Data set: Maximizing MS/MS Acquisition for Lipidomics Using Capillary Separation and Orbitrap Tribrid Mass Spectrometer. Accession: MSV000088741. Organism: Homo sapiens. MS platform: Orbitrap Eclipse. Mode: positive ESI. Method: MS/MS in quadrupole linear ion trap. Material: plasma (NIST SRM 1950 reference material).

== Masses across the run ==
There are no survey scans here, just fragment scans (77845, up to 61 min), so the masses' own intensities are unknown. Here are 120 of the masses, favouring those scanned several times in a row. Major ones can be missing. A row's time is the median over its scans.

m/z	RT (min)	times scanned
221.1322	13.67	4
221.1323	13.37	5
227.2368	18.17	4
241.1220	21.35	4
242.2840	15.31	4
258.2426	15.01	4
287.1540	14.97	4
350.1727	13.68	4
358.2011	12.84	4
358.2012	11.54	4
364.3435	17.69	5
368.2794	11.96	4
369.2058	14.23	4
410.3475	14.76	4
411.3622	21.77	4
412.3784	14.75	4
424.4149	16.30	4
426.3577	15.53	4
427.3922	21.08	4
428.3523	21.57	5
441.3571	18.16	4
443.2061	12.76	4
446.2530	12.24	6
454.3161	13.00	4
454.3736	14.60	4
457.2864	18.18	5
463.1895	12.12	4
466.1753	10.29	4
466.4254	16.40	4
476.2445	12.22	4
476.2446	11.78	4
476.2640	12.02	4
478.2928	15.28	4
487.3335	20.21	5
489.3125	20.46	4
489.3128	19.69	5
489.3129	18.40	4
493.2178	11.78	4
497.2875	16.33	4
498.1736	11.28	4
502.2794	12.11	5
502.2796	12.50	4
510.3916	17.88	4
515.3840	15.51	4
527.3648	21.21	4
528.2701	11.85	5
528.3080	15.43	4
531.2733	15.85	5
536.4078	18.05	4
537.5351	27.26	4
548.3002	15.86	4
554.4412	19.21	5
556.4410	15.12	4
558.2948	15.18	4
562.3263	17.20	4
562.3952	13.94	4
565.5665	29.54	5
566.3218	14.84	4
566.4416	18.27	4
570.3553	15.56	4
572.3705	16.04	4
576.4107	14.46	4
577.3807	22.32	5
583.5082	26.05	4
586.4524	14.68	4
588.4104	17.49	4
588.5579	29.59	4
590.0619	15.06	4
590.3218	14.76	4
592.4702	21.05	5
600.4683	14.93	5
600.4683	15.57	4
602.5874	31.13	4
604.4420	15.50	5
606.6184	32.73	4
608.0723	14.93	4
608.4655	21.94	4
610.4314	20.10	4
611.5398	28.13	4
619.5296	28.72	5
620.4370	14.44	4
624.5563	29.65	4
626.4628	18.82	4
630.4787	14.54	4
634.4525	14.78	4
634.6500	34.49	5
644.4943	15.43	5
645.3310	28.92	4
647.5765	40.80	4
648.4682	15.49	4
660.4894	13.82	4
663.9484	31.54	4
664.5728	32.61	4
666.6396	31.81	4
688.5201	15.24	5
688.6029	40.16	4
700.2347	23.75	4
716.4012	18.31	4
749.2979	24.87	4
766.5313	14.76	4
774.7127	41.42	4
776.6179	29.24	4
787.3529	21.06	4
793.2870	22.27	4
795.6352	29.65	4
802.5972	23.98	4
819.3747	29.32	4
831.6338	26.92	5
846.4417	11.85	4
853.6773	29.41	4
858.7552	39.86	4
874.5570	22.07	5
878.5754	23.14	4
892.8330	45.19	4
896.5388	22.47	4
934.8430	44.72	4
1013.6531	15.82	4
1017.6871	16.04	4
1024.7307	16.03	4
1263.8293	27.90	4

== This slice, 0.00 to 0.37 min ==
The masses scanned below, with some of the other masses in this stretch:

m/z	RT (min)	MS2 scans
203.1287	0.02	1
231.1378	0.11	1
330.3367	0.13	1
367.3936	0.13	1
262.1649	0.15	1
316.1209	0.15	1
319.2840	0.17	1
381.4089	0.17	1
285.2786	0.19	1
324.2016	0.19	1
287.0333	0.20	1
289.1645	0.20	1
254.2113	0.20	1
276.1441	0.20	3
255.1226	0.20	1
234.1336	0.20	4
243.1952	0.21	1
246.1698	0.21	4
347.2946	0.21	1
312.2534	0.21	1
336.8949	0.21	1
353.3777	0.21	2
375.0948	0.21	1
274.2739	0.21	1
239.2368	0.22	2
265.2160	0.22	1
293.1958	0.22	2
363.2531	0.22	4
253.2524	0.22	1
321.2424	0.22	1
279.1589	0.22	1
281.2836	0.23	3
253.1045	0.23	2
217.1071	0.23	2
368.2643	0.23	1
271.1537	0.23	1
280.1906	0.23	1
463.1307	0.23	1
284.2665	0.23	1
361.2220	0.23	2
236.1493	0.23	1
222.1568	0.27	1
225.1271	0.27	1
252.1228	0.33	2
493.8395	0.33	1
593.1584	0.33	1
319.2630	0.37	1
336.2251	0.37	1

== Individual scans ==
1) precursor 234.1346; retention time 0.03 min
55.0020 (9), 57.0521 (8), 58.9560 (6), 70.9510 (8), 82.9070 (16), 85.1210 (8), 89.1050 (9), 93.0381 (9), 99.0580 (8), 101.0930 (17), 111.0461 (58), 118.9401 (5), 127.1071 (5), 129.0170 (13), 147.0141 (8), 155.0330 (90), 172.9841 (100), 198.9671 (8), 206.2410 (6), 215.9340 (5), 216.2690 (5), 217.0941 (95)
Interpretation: Ion formula probably C10H20NO5+. A better scan would help confirm this. Some main peaks are unassigned, so the spectrum may be mixed.

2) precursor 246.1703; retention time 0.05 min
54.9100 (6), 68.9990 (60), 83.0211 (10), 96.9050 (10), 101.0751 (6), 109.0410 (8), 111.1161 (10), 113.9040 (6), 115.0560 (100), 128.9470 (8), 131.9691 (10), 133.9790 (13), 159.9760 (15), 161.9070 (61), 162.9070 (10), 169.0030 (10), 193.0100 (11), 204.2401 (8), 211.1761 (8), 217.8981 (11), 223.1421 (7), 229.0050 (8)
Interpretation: Ion formula probably C12H24NO4+. Some main peaks are unassigned, so the spectrum may be mixed.

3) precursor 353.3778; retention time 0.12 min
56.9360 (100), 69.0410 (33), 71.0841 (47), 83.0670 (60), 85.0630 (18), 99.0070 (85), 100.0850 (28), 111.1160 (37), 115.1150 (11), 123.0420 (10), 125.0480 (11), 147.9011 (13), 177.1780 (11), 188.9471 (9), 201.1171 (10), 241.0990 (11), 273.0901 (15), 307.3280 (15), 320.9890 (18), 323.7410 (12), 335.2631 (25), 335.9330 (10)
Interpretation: No confident match or formula.

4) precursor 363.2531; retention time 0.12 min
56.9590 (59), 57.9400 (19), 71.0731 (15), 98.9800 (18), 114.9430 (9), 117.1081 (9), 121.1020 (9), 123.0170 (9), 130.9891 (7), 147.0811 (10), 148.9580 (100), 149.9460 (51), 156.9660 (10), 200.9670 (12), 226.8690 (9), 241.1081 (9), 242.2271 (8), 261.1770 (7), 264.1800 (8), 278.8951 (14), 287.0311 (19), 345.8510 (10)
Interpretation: Ion formula probably C22H35O4+. Some main peaks are unassigned, so the spectrum may be mixed.

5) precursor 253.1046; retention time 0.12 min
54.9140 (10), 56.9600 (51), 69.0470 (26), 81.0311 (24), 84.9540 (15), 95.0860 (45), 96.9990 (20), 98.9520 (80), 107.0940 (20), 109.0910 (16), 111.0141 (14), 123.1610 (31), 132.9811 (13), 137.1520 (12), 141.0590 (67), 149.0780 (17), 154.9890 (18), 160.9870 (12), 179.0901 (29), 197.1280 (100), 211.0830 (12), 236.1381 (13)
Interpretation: Ion formula probably C11H18NaO5+. The call may need more than this one scan. Some main peaks are unassigned, so the spectrum may be mixed.

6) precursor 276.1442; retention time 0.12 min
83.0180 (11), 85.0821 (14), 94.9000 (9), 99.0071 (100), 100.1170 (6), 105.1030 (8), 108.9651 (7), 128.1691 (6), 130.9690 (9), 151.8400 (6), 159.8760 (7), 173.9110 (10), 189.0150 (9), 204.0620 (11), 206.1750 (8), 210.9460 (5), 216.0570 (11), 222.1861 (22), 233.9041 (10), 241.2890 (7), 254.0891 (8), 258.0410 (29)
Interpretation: Ion formula probably C12H22NO6+. (p = 0.65).
Assigned peaks:
  99.0071 C4H3O3+

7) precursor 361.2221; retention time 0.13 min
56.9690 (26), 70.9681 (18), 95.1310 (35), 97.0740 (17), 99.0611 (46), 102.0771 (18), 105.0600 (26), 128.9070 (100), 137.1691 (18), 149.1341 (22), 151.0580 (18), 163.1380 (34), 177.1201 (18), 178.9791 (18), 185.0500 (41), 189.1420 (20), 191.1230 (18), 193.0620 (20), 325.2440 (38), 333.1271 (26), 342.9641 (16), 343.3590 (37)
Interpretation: Mass differences fit HCl to 325.2440.

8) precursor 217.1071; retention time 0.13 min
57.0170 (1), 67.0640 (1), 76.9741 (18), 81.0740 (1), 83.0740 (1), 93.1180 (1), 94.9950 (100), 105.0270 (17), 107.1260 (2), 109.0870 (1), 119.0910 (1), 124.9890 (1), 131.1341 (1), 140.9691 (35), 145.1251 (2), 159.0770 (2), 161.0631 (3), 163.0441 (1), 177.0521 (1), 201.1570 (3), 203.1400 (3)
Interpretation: Ion formula probably C10H17O5+. Another ion of the same compound would help confirm this. Some main peaks are unassigned, so the spectrum may be mixed.

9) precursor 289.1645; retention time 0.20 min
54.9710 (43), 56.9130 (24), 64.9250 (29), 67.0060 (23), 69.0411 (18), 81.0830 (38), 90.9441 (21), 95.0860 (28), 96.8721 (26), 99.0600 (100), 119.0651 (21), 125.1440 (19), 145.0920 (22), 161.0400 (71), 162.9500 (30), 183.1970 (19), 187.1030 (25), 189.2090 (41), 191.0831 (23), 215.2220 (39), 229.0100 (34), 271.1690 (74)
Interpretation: Unknown.

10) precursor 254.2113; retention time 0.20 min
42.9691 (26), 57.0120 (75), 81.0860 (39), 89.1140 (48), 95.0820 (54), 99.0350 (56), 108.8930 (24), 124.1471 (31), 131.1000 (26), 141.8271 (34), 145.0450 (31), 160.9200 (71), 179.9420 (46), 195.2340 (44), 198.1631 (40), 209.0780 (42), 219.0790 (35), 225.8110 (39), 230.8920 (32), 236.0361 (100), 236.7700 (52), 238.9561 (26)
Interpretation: Ion formula probably C15H28NO2+. Some main peaks are unassigned, so the spectrum may be mixed.

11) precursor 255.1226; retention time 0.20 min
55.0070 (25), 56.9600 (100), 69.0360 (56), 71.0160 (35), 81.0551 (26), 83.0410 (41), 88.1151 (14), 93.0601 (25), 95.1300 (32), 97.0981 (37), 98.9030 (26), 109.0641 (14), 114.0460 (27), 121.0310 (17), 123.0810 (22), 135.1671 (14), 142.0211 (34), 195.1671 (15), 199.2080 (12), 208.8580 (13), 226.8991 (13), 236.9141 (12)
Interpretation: Mass differences fit C5H8O4 to 123.0810, C6H10O4 to 109.0641.

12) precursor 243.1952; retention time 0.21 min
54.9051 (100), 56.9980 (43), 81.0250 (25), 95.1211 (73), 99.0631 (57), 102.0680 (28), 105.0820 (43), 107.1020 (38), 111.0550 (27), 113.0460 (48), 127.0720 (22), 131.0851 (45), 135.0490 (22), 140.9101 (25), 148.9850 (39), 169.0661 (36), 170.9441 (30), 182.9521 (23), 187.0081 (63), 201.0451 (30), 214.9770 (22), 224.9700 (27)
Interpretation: Not annotated.

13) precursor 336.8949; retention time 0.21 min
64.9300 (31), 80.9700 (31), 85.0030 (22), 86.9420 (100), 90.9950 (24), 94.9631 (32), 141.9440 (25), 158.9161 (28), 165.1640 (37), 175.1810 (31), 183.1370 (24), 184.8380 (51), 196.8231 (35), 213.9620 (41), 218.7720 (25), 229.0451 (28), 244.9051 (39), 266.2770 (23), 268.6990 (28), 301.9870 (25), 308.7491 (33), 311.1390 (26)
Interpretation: Reads as inorganic or metal-containing ion. (p = 0.65)

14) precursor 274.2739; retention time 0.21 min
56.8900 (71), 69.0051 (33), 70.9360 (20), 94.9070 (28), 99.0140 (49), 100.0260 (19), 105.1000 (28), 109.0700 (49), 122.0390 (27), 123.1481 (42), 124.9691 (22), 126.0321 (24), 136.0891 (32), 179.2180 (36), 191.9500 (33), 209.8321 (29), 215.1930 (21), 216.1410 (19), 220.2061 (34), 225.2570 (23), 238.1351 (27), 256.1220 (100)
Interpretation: Ion formula probably C16H36NO2+. Some main peaks are unassigned, so the spectrum may be mixed.

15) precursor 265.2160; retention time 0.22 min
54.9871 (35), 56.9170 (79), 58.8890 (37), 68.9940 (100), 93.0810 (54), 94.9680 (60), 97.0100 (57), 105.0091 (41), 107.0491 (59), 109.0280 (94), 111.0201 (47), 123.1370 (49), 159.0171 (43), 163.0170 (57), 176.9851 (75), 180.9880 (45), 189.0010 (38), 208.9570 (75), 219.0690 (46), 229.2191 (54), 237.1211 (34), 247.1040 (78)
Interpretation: Unassigned.

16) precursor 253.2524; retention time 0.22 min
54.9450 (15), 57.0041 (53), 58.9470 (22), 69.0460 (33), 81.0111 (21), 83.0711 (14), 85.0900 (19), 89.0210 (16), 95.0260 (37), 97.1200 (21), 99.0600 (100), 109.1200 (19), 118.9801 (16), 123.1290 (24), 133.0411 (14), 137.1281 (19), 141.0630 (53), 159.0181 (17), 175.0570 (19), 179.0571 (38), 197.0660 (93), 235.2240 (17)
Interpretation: Ion formula probably C17H33O+. Another ion of the same compound would help confirm this. Some main peaks are unassigned, so the spectrum may be mixed.

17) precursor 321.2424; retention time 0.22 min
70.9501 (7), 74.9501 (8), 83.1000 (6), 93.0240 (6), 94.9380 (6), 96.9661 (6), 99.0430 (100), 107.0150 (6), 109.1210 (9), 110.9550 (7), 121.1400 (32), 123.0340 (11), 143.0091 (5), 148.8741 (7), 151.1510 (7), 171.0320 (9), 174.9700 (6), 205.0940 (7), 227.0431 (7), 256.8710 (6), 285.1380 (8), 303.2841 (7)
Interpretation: Composition C20H33O3+; not identified further. (p = 0.91).
Assigned peaks:
  99.0430 C5H7O2+

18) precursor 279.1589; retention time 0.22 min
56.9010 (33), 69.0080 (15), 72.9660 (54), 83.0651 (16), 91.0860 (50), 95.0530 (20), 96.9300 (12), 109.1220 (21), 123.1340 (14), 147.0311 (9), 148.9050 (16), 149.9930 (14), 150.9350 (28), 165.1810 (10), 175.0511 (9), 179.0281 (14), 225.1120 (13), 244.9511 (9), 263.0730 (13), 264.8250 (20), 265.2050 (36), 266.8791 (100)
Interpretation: Unknown.

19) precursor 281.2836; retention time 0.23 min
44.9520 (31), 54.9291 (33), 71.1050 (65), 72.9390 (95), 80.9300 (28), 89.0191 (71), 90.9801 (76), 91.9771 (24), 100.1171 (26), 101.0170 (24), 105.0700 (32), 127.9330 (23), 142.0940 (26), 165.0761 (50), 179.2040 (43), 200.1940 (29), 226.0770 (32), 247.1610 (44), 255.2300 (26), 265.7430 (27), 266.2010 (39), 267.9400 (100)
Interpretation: No confident match or formula.

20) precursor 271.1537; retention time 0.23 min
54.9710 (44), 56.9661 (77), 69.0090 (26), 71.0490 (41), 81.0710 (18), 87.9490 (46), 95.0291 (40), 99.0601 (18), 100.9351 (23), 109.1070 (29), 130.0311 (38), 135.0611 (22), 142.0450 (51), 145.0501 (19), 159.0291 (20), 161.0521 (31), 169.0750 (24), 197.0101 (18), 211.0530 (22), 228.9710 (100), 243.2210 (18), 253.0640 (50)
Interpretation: No confident match or formula.

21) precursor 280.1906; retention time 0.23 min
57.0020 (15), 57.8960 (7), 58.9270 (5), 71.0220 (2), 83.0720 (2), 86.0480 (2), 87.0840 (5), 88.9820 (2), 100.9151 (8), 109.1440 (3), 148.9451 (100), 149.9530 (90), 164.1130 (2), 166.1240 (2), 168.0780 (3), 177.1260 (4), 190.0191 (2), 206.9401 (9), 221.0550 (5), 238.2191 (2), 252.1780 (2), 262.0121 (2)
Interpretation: Ion formula probably C16H26NO3+. Some main peaks are unassigned, so the spectrum may be mixed.

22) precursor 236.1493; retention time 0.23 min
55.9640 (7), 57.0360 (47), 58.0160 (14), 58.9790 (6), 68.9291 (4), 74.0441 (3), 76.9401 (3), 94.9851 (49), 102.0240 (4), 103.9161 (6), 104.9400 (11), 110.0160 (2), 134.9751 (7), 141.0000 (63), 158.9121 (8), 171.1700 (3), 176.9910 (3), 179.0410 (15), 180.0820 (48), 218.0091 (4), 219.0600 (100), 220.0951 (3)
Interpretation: Ion formula probably C10H22NO5+. Another ion of the same compound would help confirm this. Some main peaks are unassigned, so the spectrum may be mixed.

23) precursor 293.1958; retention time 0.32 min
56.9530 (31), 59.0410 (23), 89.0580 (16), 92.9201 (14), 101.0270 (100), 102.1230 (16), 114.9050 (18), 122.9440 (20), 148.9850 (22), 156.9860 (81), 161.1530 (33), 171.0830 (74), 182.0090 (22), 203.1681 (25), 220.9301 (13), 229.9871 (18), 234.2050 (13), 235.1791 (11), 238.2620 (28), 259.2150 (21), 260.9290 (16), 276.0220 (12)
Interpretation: Mass differences fit C5H8O4 to 161.1530.

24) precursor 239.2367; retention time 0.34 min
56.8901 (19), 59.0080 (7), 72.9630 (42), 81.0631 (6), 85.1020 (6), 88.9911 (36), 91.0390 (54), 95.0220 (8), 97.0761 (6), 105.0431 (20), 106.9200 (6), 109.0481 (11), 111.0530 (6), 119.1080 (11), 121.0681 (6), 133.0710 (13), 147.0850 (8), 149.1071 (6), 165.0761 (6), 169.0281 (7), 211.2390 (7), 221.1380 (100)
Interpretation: Not annotated.

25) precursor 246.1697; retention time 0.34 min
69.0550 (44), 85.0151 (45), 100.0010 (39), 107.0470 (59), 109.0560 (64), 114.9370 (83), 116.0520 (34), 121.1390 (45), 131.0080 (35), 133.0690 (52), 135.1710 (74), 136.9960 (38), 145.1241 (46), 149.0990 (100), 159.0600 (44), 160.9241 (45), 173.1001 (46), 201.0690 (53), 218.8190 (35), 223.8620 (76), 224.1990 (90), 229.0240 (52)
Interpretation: Ion formula probably C12H24NO4+. Some main peaks are unassigned, so the spectrum may be mixed.

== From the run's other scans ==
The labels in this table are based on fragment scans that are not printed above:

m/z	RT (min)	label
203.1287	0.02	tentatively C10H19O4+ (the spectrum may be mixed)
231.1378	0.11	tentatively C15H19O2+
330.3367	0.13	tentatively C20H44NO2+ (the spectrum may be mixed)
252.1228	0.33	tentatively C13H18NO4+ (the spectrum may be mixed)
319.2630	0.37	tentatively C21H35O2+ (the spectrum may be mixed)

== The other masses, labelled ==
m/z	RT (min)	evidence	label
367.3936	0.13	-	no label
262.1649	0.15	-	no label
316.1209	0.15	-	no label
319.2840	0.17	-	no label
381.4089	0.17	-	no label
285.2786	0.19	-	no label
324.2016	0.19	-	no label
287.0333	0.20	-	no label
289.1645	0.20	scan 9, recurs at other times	no label (perhaps background, or a peak's tail)
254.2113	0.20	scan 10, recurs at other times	tentatively C15H28NO2+ (the spectrum may be mixed) (perhaps background, or a peak's tail)
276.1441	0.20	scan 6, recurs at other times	tentatively C12H22NO6+ (perhaps background, or a peak's tail)
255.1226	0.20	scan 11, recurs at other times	no label (perhaps background, or a peak's tail)
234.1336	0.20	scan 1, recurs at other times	tentatively C10H20NO5+ (the spectrum may be mixed) (perhaps background, or a peak's tail)
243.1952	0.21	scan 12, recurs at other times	no label (perhaps background, or a peak's tail)
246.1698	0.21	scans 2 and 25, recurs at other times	tentatively C12H24NO4+ (the spectrum may be mixed) (perhaps background, or a peak's tail)
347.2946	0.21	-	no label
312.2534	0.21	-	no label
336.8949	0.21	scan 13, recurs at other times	probably an inorganic or metal-containing ion (perhaps background, or a peak's tail)
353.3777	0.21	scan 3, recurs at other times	no label (perhaps background, or a peak's tail)
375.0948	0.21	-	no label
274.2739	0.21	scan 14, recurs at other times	tentatively C16H36NO2+ (the spectrum may be mixed) (perhaps background, or a peak's tail)
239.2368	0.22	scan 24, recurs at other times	no label (perhaps background, or a peak's tail)
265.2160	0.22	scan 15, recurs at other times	no label (perhaps background, or a peak's tail)
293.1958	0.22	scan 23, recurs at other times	no label (perhaps background, or a peak's tail)
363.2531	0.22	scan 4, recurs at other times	tentatively C22H35O4+ (the spectrum may be mixed) (perhaps background, or a peak's tail)
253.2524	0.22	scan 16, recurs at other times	tentatively C17H33O+ (the spectrum may be mixed) (perhaps background, or a peak's tail)
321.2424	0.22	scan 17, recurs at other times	C20H33O3+ (perhaps background, or a peak's tail)
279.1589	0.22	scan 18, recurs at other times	no label (perhaps background, or a peak's tail)
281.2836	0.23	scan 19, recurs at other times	no label (perhaps background, or a peak's tail)
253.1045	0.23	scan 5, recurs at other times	tentatively C11H18NaO5+ (the spectrum may be mixed) (perhaps background, or a peak's tail)
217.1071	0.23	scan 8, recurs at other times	tentatively C10H17O5+ (the spectrum may be mixed) (perhaps background, or a peak's tail)
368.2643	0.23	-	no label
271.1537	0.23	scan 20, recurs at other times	no label (perhaps background, or a peak's tail)
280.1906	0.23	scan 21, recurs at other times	tentatively C16H26NO3+ (the spectrum may be mixed) (perhaps background, or a peak's tail)
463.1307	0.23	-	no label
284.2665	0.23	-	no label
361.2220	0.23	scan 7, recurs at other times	no label (perhaps background, or a peak's tail)
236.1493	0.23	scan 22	tentatively C10H22NO5+ (the spectrum may be mixed)
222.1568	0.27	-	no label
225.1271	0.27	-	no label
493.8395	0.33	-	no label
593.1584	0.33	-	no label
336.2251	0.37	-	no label